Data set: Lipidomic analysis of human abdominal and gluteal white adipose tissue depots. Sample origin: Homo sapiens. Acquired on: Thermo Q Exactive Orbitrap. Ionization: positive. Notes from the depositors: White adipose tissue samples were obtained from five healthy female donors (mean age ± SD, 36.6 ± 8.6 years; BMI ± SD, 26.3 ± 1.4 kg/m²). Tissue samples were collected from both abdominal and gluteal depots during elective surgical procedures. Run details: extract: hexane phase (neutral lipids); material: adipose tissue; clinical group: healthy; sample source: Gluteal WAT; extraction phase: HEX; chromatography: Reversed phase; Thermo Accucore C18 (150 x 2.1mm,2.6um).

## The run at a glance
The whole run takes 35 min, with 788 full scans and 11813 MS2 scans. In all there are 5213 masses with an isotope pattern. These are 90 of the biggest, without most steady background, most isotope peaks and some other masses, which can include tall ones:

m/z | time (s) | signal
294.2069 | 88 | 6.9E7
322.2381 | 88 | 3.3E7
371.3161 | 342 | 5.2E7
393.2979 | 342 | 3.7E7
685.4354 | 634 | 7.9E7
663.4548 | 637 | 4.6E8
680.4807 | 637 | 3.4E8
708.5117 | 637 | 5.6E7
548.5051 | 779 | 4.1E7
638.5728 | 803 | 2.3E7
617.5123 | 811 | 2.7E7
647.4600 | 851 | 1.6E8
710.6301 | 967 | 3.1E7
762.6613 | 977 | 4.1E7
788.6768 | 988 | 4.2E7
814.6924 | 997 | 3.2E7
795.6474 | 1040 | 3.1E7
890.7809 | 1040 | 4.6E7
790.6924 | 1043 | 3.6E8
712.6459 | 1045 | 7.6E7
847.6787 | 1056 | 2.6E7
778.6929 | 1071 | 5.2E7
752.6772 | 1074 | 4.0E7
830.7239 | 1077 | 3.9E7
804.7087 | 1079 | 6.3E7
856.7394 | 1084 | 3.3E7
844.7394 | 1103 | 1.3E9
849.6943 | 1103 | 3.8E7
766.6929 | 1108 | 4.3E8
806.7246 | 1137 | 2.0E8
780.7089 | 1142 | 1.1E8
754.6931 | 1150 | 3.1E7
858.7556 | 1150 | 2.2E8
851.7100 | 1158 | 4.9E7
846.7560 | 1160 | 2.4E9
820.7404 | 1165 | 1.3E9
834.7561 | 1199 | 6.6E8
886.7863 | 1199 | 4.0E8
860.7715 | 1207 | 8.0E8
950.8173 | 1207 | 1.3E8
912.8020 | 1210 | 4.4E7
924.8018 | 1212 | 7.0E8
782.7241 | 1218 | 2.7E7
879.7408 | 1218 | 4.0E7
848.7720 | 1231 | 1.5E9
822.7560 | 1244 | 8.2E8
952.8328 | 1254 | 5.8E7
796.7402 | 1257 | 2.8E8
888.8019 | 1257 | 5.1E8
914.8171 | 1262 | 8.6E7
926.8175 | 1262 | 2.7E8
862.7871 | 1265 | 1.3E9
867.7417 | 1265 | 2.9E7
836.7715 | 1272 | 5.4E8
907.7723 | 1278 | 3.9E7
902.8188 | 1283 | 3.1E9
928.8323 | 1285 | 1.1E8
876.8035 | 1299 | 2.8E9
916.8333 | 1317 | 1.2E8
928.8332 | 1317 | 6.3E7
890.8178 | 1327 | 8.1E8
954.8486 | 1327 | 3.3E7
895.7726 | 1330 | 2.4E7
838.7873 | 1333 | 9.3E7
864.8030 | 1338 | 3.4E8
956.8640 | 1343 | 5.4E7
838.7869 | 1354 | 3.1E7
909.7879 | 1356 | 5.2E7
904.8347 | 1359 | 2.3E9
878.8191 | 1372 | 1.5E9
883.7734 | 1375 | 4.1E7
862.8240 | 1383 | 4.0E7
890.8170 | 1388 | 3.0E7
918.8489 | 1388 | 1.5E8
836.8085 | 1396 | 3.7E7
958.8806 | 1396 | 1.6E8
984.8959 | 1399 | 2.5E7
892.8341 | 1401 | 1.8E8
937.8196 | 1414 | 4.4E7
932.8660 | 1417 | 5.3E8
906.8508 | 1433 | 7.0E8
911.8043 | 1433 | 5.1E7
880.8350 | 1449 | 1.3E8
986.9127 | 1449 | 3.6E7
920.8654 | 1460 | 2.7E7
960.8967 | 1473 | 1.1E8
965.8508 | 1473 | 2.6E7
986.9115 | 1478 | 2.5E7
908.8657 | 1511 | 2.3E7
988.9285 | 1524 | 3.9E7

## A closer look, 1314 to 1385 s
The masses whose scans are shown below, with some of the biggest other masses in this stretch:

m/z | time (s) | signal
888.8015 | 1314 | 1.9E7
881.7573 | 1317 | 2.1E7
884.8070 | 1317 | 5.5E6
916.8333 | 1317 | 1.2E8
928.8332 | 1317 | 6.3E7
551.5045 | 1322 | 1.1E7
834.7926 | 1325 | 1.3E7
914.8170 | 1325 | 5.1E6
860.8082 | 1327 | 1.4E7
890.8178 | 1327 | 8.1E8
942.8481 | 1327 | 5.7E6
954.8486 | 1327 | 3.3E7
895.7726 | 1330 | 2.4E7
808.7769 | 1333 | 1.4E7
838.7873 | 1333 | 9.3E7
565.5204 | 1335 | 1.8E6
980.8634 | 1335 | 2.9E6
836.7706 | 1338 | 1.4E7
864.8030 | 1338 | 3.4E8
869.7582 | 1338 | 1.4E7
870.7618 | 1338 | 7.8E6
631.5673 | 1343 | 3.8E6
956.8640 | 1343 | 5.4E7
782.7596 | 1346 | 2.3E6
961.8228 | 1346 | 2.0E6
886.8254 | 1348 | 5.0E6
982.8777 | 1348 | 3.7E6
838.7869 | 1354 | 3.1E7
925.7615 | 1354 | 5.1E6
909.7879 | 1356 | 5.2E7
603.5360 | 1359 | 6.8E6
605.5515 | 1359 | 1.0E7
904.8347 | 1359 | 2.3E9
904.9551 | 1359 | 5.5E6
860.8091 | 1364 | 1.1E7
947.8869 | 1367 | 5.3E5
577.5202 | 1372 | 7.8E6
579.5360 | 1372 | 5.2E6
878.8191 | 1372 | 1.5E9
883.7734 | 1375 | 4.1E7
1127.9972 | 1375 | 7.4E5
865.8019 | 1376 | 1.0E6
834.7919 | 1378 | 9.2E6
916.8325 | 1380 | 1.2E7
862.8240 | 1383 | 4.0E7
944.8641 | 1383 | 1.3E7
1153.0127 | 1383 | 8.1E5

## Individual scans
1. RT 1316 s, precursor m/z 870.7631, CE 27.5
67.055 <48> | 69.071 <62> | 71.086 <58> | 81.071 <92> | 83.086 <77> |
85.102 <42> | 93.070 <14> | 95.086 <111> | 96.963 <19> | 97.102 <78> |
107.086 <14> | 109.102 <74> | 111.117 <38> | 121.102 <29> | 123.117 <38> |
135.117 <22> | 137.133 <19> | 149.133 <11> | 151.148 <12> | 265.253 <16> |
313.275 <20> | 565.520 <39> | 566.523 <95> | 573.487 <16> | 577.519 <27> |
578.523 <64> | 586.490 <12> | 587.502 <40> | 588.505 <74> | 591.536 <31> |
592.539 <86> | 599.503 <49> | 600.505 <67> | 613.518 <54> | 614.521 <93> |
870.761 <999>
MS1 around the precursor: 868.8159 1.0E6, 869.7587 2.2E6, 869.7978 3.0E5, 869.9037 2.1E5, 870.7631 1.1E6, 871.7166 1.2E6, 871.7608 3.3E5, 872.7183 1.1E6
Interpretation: Best ion formula, uncertain: C54H102NaO6+.

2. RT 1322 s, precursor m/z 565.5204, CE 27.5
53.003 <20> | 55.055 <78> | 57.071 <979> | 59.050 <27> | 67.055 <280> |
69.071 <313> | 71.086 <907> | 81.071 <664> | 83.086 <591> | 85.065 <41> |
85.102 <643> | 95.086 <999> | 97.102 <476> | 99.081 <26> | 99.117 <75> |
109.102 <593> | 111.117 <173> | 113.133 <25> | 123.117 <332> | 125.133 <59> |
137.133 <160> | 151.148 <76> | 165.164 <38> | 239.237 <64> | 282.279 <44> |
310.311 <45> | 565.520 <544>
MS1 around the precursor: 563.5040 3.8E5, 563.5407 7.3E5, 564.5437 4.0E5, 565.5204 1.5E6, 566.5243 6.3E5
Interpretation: Composition C36H69O4+; not identified further.
Peak assignments: 565.520 C36H69O4+ (precursor) | 239.237 C16H31O+ | 151.148 C11H19+ | 137.133 C10H17+ | 125.133 C9H17+ | 111.117 C8H15+ | 109.102 C8H13+ | 99.117 C7H15+ | 97.102 C7H13+ | 95.086 C7H11+ | 85.102 C6H13+ | 85.065 C5H9O+ | 83.086 C6H11+ | 81.071 C6H9+ | 71.086 C5H11+ | 69.071 C5H9+ | 67.055 C5H7+ | 57.071 C4H9+ | 55.055 C4H7+

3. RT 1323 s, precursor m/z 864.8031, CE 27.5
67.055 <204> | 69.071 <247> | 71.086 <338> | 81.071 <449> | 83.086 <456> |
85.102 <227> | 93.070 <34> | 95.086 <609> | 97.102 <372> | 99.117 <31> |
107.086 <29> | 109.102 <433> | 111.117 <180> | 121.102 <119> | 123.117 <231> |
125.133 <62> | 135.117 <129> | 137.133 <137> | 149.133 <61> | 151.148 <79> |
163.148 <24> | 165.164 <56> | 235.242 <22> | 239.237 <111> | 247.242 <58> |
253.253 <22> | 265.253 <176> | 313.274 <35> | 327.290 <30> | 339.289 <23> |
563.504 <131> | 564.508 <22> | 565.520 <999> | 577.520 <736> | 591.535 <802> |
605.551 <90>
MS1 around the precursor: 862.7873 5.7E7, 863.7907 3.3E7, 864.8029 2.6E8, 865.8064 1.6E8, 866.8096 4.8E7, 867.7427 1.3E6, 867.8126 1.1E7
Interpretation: Level 3: TG 51:1 | C54H102O6 | [M+NH4]+.
Peak assignments: 591.535 C38H71O4+ | 577.520 C37H69O4+ | 565.520 C36H69O4+ | 563.504 C36H67O4+ | 239.237 C16H31O+ | 165.164 C12H21+ | 151.148 C11H19+ | 137.133 C10H17+ | 125.133 C9H17+ | 111.117 C8H15+ | 109.102 C8H13+ | 97.102 C7H13+ | 95.086 C7H11+ | 85.102 C6H13+ | 83.086 C6H11+ | 81.071 C6H9+ | 71.086 C5H11+ | 69.071 C5H9+ | 67.055 C5H7+

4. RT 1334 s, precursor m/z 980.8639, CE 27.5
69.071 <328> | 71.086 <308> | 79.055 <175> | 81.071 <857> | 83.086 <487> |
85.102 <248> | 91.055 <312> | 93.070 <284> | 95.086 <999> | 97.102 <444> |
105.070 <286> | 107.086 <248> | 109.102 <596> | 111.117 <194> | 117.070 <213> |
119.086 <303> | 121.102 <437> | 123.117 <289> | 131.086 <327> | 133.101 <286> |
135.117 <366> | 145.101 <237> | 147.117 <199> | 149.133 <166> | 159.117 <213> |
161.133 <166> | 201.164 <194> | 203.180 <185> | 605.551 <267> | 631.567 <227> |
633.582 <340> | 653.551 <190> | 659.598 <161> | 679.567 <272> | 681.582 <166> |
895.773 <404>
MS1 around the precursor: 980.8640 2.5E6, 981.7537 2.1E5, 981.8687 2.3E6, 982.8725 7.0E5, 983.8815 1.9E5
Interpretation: triacylglycerol; TG 60:6; C63H110O6; [M+NH4]+. Sum composition; the individual chains are not resolved.
Peak assignments: 659.598 C43H79O4+ | 653.551 C43H73O4+ | 633.582 C41H77O4+ | 605.551 C39H73O4+ | 203.180 C15H23+ | 201.164 C15H21+ | 161.133 C12H17+ | 159.117 C12H15+ | 147.117 C11H15+ | 145.101 C11H13+ | 133.101 C10H13+ | 131.086 C10H11+ | 119.086 C9H11+ | 117.070 C9H9+ | 111.117 C8H15+ | 109.102 C8H13+ | 107.086 C8H11+ | 105.070 C8H9+ | 97.102 C7H13+ | 95.086 C7H11+ | 93.070 C7H9+ | 91.055 C7H7+ | 85.102 C6H13+ | 83.086 C6H11+ | 81.071 C6H9+ | 79.055 C6H7+ | 71.086 C5H11+ | 69.071 C5H9+

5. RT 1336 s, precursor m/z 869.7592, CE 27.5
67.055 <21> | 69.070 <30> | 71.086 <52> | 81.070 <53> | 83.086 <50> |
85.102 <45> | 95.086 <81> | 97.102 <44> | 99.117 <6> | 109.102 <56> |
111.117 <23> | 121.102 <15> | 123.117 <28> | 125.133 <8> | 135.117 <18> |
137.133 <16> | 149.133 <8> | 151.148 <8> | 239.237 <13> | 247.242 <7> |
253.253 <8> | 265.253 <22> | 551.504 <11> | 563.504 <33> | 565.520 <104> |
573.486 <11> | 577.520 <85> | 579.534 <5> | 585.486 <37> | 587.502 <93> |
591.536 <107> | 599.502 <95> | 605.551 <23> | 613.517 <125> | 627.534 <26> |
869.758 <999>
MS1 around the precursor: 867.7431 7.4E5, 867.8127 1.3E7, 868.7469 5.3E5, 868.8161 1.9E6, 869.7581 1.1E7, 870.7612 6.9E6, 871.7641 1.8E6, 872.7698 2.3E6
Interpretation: This mass peaks at the same time as that of scan 3, and the two masses fit one molecule, C54H102O6, as [M+NH4]+ there and [M+Na]+ here. So this ion is probably C54H102NaO6+.
Peak assignments: 869.758 C54H102NaO6+ (precursor) | 627.534 C39H72NaO4+ | 613.517 C38H70NaO4+ | 599.502 C37H68NaO4+ | 587.502 C36H68NaO4+ | 585.486 C36H66NaO4+ | 579.534 C35H72NaO4+ | 573.486 C35H66NaO4+ | 247.242 C18H31+ | 239.237 C16H31O+ | 151.148 C11H19+ | 137.133 C10H17+ | 125.133 C9H17+ | 111.117 C8H15+ | 109.102 C8H13+ | 99.117 C7H15+ | 97.102 C7H13+ | 95.086 C7H11+ | 85.102 C6H13+ | 83.086 C6H11+ | 81.070 C6H9+ | 71.086 C5H11+ | 69.070 C5H9+ | 67.055 C5H7+

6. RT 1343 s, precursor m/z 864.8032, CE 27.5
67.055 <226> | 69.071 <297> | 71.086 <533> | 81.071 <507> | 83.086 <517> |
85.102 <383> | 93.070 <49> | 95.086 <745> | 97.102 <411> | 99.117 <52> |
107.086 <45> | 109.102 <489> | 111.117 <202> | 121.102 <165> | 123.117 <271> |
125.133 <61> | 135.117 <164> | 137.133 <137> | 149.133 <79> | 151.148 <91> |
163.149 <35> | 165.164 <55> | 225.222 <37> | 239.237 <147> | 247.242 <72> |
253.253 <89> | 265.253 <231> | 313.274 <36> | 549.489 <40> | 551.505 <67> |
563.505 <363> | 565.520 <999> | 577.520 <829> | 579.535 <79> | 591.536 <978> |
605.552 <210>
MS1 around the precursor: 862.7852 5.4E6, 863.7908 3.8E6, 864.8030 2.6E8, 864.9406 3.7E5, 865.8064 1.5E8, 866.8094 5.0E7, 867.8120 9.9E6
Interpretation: Lipid: TG 51:1 (C54H102O6, [M+NH4]+). Sum composition; the individual chains are not resolved.
Peak assignments: 605.552 C39H73O4+ | 591.536 C38H71O4+ | 579.535 C37H71O4+ | 577.520 C37H69O4+ | 565.520 C36H69O4+ | 563.505 C36H67O4+ | 551.505 C35H67O4+ | 265.253 C18H33O+ | 253.253 C17H33O+ | 247.242 C18H31+ | 239.237 C16H31O+ | 165.164 C12H21+ | 151.148 C11H19+ | 137.133 C10H17+ | 125.133 C9H17+ | 111.117 C8H15+ | 109.102 C8H13+ | 107.086 C8H11+ | 99.117 C7H15+ | 97.102 C7H13+ | 95.086 C7H11+ | 93.070 C7H9+ | 85.102 C6H13+ | 83.086 C6H11+ | 81.071 C6H9+ | 71.086 C5H11+ | 69.071 C5H9+ | 67.055 C5H7+

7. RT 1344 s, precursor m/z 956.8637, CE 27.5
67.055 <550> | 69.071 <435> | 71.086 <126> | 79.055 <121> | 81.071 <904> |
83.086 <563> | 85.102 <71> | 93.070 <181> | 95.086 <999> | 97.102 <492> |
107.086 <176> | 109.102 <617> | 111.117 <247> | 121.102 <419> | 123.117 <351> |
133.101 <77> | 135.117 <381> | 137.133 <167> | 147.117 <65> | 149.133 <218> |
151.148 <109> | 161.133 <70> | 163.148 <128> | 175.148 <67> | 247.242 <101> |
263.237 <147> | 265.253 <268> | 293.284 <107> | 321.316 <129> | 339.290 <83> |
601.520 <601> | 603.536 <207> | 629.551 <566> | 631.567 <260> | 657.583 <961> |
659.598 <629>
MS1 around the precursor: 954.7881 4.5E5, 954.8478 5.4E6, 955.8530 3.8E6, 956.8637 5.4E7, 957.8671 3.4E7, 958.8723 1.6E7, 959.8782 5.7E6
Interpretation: Lipid: TG 58:4 (C61H110O6, [M+NH4]+). Sum composition; the individual chains are not resolved.
Peak assignments: 659.598 C43H79O4+ | 657.583 C43H77O4+ | 631.567 C41H75O4+ | 629.551 C41H73O4+ | 603.536 C39H71O4+ | 601.520 C39H69O4+ | 321.316 C22H41O+ | 265.253 C18H33O+ | 263.237 C18H31O+ | 247.242 C18H31+ | 175.148 C13H19+ | 163.148 C12H19+ | 161.133 C12H17+ | 151.148 C11H19+ | 147.117 C11H15+ | 137.133 C10H17+ | 133.101 C10H13+ | 111.117 C8H15+ | 109.102 C8H13+ | 107.086 C8H11+ | 97.102 C7H13+ | 95.086 C7H11+ | 93.070 C7H9+ | 85.102 C6H13+ | 83.086 C6H11+ | 81.071 C6H9+ | 79.055 C6H7+ | 71.086 C5H11+ | 69.071 C5H9+ | 67.055 C5H7+

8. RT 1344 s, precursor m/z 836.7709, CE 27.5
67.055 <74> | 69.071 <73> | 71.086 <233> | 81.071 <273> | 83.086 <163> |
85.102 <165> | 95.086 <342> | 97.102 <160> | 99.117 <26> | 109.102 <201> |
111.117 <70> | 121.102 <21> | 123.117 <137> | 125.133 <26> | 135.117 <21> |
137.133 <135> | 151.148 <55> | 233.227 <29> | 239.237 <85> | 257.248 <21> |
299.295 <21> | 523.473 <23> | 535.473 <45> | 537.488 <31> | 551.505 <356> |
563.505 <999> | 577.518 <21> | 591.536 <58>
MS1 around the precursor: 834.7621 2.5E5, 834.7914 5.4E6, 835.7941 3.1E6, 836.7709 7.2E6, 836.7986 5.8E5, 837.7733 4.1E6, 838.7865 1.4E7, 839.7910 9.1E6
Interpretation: Lipid: TG 49:1 (C52H98O6, [M+NH4]+).
Peak assignments: 591.536 C38H71O4+ | 563.505 C36H67O4+ | 551.505 C35H67O4+ | 535.473 C34H63O4+ | 239.237 C16H31O+ | 151.148 C11H19+ | 137.133 C10H17+ | 111.117 C8H15+ | 109.102 C8H13+ | 97.102 C7H13+ | 95.086 C7H11+ | 85.102 C6H13+ | 83.086 C6H11+ | 81.071 C6H9+ | 71.086 C5H11+ | 69.071 C5H9+ | 67.055 C5H7+

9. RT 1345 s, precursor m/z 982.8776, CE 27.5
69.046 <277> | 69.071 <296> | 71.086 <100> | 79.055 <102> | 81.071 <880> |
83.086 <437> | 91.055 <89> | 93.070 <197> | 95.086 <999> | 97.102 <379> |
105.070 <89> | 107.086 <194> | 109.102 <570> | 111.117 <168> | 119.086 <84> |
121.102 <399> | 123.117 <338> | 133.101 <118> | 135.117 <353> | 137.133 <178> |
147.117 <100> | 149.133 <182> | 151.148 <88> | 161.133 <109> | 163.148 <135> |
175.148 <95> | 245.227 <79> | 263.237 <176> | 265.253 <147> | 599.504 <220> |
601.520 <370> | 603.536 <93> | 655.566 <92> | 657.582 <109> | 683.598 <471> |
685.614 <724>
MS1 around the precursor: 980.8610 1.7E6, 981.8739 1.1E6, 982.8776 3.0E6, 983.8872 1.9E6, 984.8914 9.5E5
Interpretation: Level 3: TG 60:5 | C63H112O6 | [M+NH4]+.
Peak assignments: 685.614 C45H81O4+ | 657.582 C43H77O4+ | 603.536 C39H71O4+ | 601.520 C39H69O4+ | 599.504 C39H67O4+ | 265.253 C18H33O+ | 263.237 C18H31O+ | 245.227 C18H29+ | 175.148 C13H19+ | 163.148 C12H19+ | 161.133 C12H17+ | 151.148 C11H19+ | 147.117 C11H15+ | 137.133 C10H17+ | 133.101 C10H13+ | 119.086 C9H11+ | 111.117 C8H15+ | 109.102 C8H13+ | 107.086 C8H11+ | 105.070 C8H9+ | 97.102 C7H13+ | 95.086 C7H11+ | 93.070 C7H9+ | 91.055 C7H7+ | 83.086 C6H11+ | 81.071 C6H9+ | 79.055 C6H7+ | 71.086 C5H11+ | 69.071 C5H9+

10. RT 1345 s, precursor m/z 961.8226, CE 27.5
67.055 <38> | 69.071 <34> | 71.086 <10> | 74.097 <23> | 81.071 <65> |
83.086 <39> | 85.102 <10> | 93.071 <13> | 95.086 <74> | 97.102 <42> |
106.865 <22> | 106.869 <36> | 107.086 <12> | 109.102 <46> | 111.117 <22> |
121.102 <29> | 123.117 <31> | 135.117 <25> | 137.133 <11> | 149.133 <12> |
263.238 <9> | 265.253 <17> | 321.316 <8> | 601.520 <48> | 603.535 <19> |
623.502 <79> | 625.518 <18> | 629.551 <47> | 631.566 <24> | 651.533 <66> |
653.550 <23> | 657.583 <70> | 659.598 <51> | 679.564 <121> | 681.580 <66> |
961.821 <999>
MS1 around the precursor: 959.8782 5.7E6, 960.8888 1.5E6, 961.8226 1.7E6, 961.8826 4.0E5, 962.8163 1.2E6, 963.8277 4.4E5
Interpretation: Comes out with scan 7, and together they fit one molecule, C61H110O6, as [M+NH4]+ there and [M+Na]+ here. That would make the ion C61H110NaO6+.
Peak assignments: 961.821 C61H110NaO6+ (precursor) | 681.580 C43H78NaO4+ | 679.564 C43H76NaO4+ | 653.550 C41H74NaO4+ | 651.533 C41H72NaO4+ | 631.566 C39H76NaO4+ | 625.518 C39H70NaO4+ | 623.502 C39H68NaO4+ | 603.535 C37H72NaO4+ | 321.316 C22H41O+ | 265.253 C18H33O+ | 263.238 C18H31O+ | 137.133 C10H17+ | 111.117 C8H15+ | 109.102 C8H13+ | 107.086 C8H11+ | 97.102 C7H13+ | 95.086 C7H11+ | 93.071 C7H9+ | 85.102 C6H13+ | 83.086 C6H11+ | 81.071 C6H9+ | 71.086 C5H11+ | 69.071 C5H9+ | 67.055 C5H7+

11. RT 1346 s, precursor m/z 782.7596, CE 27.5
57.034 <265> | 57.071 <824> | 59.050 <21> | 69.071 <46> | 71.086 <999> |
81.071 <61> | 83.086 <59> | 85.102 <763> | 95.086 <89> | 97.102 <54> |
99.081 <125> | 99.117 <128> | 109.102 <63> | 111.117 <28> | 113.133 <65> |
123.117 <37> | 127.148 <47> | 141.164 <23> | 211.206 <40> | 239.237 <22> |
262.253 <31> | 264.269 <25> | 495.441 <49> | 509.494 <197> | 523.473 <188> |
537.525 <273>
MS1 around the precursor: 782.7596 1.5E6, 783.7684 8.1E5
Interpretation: C49H100NO5+; most likely C49H96O5 as [M+NH4]+. No structure assigned. Likely class: Glycerolipids.
Peak assignments: 537.525 C35H69O3+ | 509.494 C33H65O3+ | 211.206 C14H27O+ | 127.148 C9H19+ | 113.133 C8H17+ | 109.102 C8H13+ | 99.117 C7H15+ | 99.081 C6H11O+ | 97.102 C7H13+ | 95.086 C7H11+ | 85.102 C6H13+ | 83.086 C6H11+ | 81.071 C6H9+ | 71.086 C5H11+ | 69.071 C5H9+ | 57.071 C4H9+ | 57.034 C3H5O+

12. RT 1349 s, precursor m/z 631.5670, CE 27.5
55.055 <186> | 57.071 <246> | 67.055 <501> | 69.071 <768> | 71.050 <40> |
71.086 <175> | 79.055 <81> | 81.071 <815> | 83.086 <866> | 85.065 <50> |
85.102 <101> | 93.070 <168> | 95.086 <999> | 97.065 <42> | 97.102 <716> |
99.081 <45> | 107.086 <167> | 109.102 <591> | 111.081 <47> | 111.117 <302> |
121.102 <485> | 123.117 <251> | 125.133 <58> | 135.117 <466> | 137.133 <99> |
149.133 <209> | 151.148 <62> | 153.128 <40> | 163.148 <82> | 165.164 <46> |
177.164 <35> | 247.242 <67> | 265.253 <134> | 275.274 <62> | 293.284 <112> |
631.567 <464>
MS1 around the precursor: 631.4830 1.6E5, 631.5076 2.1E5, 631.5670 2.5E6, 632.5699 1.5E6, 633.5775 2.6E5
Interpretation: Appears at about the same time as scan 7, whose fragments include this mass, so it may be a piece broken off in the ion source. Without that clue: Composition C41H75O4+; not identified further. Likely class: Glycerolipids.
Peak assignments: 631.567 C41H75O4+ (precursor) | 165.164 C12H21+ | 163.148 C12H19+ | 153.128 C10H17O+ | 151.148 C11H19+ | 137.133 C10H17+ | 125.133 C9H17+ | 111.117 C8H15+ | 111.081 C7H11O+ | 109.102 C8H13+ | 107.086 C8H11+ | 99.081 C6H11O+ | 97.102 C7H13+ | 97.065 C6H9O+ | 95.086 C7H11+ | 93.070 C7H9+ | 85.102 C6H13+ | 85.065 C5H9O+ | 83.086 C6H11+ | 81.071 C6H9+ | 79.055 C6H7+ | 71.086 C5H11+ | 71.050 C4H7O+ | 69.071 C5H9+ | 67.055 C5H7+ | 57.071 C4H9+ | 55.055 C4H7+

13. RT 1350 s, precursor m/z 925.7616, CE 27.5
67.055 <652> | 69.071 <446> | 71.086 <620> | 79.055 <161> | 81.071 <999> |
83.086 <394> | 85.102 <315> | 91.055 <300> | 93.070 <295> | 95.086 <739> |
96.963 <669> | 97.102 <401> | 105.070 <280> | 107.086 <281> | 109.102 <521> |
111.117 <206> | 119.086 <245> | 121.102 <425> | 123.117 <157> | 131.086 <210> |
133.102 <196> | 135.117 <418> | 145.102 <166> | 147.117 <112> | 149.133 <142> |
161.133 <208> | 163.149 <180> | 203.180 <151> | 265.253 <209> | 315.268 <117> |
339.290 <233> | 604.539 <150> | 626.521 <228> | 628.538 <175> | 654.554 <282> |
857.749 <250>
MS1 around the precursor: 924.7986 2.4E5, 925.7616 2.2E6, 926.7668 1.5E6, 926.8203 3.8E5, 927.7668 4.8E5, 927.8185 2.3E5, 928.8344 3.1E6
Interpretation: Best ion formula, uncertain: C57H106KO6+.
Peak assignments: 604.539 C41H73K+• | 339.290 C21H39O3+ | 265.253 C18H33O+ | 203.180 C15H23+ | 163.149 C12H19+ | 161.133 C12H17+ | 147.117 C11H15+ | 145.102 C11H13+ | 133.102 C10H13+ | 131.086 C10H11+ | 119.086 C9H11+ | 111.117 C8H15+ | 109.102 C8H13+ | 107.086 C8H11+ | 105.070 C8H9+ | 97.102 C7H13+ | 95.086 C7H11+ | 93.070 C7H9+ | 91.055 C7H7+ | 85.102 C6H13+ | 83.086 C6H11+ | 81.071 C6H9+ | 79.055 C6H7+ | 71.086 C5H11+ | 69.071 C5H9+ | 67.055 C5H7+

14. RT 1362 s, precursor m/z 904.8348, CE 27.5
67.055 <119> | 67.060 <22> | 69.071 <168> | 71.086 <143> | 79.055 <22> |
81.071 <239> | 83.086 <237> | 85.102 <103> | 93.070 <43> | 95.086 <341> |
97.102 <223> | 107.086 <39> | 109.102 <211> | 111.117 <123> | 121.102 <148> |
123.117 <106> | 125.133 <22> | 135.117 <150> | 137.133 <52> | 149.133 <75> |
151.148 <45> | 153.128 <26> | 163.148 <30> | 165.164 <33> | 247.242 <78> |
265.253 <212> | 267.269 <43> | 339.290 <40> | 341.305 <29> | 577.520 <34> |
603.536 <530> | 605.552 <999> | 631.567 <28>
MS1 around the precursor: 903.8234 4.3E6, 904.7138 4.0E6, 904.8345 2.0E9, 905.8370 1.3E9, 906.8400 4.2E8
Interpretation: Comes out with scan 13, and the two masses fit one molecule, C57H106O6, as [M+K]+ there and [M+NH4]+ here. Lipid: TG 54:2 (C57H106O6, [M+NH4]+). Sum composition; the individual chains are not resolved.
Peak assignments: 605.552 C39H73O4+ | 603.536 C39H71O4+ | 267.269 C18H35O+ | 265.253 C18H33O+ | 247.242 C18H31+ | 151.148 C11H19+ | 137.133 C10H17+ | 111.117 C8H15+ | 109.102 C8H13+ | 97.102 C7H13+ | 95.086 C7H11+ | 93.070 C7H9+ | 85.102 C6H13+ | 83.086 C6H11+ | 81.071 C6H9+ | 71.086 C5H11+ | 69.071 C5H9+ | 67.055 C5H7+

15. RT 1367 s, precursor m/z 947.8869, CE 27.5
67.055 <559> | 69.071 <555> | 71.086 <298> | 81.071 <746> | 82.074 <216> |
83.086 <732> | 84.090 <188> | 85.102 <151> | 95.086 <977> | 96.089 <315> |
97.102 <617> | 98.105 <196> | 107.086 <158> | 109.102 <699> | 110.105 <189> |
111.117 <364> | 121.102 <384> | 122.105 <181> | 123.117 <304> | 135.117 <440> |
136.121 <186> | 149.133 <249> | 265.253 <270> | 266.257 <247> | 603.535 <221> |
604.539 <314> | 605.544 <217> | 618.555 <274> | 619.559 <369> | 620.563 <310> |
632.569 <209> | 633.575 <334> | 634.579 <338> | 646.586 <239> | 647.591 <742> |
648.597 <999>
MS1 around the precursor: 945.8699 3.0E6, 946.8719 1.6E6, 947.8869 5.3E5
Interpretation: Composition C60H116NO6+; not identified further. Likely class: Glycerolipids. The selected precursor is its M+1 isotope peak.

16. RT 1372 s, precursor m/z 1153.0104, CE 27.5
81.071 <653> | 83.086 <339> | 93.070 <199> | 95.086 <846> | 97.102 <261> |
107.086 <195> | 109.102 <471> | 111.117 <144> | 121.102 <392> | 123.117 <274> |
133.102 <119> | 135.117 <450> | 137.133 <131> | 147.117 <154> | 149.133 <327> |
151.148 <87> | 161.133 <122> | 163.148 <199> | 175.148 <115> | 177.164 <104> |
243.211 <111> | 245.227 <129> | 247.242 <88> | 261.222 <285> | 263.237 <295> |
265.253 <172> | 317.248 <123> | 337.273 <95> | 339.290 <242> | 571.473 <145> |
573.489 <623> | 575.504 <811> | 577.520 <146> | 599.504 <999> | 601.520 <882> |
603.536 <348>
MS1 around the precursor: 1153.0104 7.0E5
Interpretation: Best ion formula, uncertain: C73H134NO8+.
Peak assignments: 265.253 C18H33O+ | 261.222 C18H29O+ | 247.242 C18H31+ | 245.227 C18H29+ | 175.148 C13H19+ | 163.148 C12H19+ | 161.133 C12H17+ | 151.148 C11H19+ | 147.117 C11H15+ | 137.133 C10H17+ | 133.102 C10H13+ | 111.117 C8H15+ | 109.102 C8H13+ | 107.086 C8H11+ | 97.102 C7H13+ | 95.086 C7H11+ | 93.070 C7H9+ | 83.086 C6H11+ | 81.071 C6H9+

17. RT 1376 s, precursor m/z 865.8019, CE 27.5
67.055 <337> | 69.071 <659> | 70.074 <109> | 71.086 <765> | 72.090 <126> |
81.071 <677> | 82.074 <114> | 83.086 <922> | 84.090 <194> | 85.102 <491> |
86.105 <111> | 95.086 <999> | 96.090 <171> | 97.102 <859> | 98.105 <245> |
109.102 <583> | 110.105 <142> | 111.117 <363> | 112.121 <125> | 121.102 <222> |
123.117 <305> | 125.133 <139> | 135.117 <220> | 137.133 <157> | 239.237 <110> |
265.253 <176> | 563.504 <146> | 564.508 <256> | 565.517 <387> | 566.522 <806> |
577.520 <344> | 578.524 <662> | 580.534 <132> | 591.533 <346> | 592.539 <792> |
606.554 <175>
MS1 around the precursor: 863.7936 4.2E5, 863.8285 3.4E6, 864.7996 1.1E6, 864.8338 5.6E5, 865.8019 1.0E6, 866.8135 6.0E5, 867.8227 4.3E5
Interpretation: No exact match. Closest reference: TG 51:1 ([M+NH4]+ 864.8015), shifted by +0.9952 (+N -CH). Ion C53H105N2O6+, neutral C53H101NO6. Treat the relationship as a lead only.
Peak assignments: 591.533 C33H71N2O6+ | 580.534 C36H70NO4+ | 265.253 C18H33O+ | 239.237 C16H31O+ | 137.133 C10H17+ | 125.133 C9H17+ | 111.117 C8H15+ | 109.102 C8H13+ | 97.102 C7H13+ | 95.086 C7H11+ | 85.102 C6H13+ | 83.086 C6H11+ | 81.071 C6H9+ | 71.086 C5H11+ | 69.071 C5H9+ | 67.055 C5H7+

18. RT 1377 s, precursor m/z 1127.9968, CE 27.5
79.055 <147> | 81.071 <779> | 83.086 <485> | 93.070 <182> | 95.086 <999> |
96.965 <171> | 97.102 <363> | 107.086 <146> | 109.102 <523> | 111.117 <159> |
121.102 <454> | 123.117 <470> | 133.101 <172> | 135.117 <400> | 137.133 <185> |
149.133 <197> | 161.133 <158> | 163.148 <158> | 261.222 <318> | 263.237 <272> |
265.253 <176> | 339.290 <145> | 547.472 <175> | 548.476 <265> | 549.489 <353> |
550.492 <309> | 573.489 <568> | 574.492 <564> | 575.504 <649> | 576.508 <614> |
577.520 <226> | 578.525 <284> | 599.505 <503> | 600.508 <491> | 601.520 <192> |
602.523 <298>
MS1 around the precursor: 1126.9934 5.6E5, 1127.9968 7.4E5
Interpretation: Low-mass fragments fit 163.148 C12H19+, 161.133 C12H17+, 137.133 C10H17+, 133.101 C10H13+, 111.117 C8H15+, 109.102 C8H13+, 107.086 C8H11+, 97.102 C7H13+, 95.086 C7H11+, 93.070 C7H9+, 83.086 C6H11+, 81.071 C6H9+, 79.055 C6H7+. No formula scored well. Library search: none.

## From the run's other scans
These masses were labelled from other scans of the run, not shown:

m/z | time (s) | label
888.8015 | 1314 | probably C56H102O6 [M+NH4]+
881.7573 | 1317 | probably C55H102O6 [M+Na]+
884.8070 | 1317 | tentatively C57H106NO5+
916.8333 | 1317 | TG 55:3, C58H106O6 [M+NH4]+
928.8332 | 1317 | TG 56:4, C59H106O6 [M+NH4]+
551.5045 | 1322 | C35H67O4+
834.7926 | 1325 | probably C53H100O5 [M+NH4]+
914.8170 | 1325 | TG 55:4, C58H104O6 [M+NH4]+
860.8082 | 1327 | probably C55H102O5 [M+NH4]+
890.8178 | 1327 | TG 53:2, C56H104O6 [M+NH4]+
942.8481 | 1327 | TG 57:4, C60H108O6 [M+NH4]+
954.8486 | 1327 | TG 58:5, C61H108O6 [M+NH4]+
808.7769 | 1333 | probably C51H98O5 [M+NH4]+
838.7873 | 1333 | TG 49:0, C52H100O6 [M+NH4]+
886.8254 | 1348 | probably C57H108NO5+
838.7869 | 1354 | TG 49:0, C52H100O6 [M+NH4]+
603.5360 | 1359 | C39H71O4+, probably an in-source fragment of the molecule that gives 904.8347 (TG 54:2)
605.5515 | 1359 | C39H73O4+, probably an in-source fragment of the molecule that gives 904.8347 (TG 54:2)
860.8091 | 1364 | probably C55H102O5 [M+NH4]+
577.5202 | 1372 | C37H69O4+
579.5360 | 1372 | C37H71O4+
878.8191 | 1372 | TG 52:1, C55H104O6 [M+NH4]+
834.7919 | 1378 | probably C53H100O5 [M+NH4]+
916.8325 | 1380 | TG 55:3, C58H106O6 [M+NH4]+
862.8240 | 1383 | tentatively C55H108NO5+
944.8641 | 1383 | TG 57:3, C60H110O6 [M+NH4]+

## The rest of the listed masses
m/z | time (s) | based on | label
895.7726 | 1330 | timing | probably [M+Na]+ of the molecule that gives 890.8178 (TG 53:2)
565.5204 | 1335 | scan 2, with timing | C36H69O4+, probably an in-source fragment of the molecule that gives 864.8030 (TG 51:1)
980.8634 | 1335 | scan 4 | TG 60:6, C63H110O6 [M+NH4]+
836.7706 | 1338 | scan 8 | TG 49:1, C52H98O6 [M+NH4]+
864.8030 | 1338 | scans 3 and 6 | TG 51:1, C54H102O6 [M+NH4]+
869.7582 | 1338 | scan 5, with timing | probably [M+Na]+ of the molecule that gives 864.8030 (TG 51:1)
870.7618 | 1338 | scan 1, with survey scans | probably an isotope peak of 869.7582
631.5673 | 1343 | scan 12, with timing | C41H75O4+, probably an in-source fragment of the molecule that gives 956.8640 (TG 58:4)
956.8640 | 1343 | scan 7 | TG 58:4, C61H110O6 [M+NH4]+
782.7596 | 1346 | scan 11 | probably C49H96O5 [M+NH4]+
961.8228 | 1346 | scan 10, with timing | probably [M+Na]+ of the molecule that gives 956.8640 (TG 58:4)
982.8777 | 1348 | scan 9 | TG 60:5, C63H112O6 [M+NH4]+
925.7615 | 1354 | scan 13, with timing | probably [M+K]+ of the molecule that gives 904.8347 (TG 54:2)
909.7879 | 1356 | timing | probably [M+Na]+ of the molecule that gives 904.8347 (TG 54:2)
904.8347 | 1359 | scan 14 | TG 54:2, C57H106O6 [M+NH4]+
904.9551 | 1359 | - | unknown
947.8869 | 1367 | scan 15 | perhaps an isotope peak of C60H116NO6+
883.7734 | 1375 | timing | probably [M+Na]+ of the molecule that gives 878.8191 (TG 52:1)
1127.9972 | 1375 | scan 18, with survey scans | probably an isotope peak of 1126.9934
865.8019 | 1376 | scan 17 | probably C53H101NO6 [M+NH4]+
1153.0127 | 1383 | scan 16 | tentatively C73H134NO8+

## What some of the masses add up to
- At 1327 s, 2 masses probably come from one molecule, TG 53:2 (C56H104O6): 890.8178 [M+NH4]+ and 895.7726 [M+Na]+.
- At 1338 s, 3 masses probably come from one molecule, TG 51:1 (C54H102O6): 864.8030 [M+NH4]+, 869.7582 [M+Na]+ and 565.5204 fragment.
- At 1343 s, 3 masses probably come from one molecule, TG 58:4 (C61H110O6): 956.8640 [M+NH4]+, 961.8228 [M+Na]+ and 631.5673 fragment.
- At 1359 s, 5 masses probably come from one molecule, TG 54:2 (C57H106O6): 904.8347 [M+NH4]+, 909.7879 [M+Na]+, 925.7615 [M+K]+, 603.5360 fragment and 605.5515 fragment.
- At 1372 s, 2 masses probably come from one molecule, TG 52:1 (C55H104O6): 878.8191 [M+NH4]+ and 883.7734 [M+Na]+.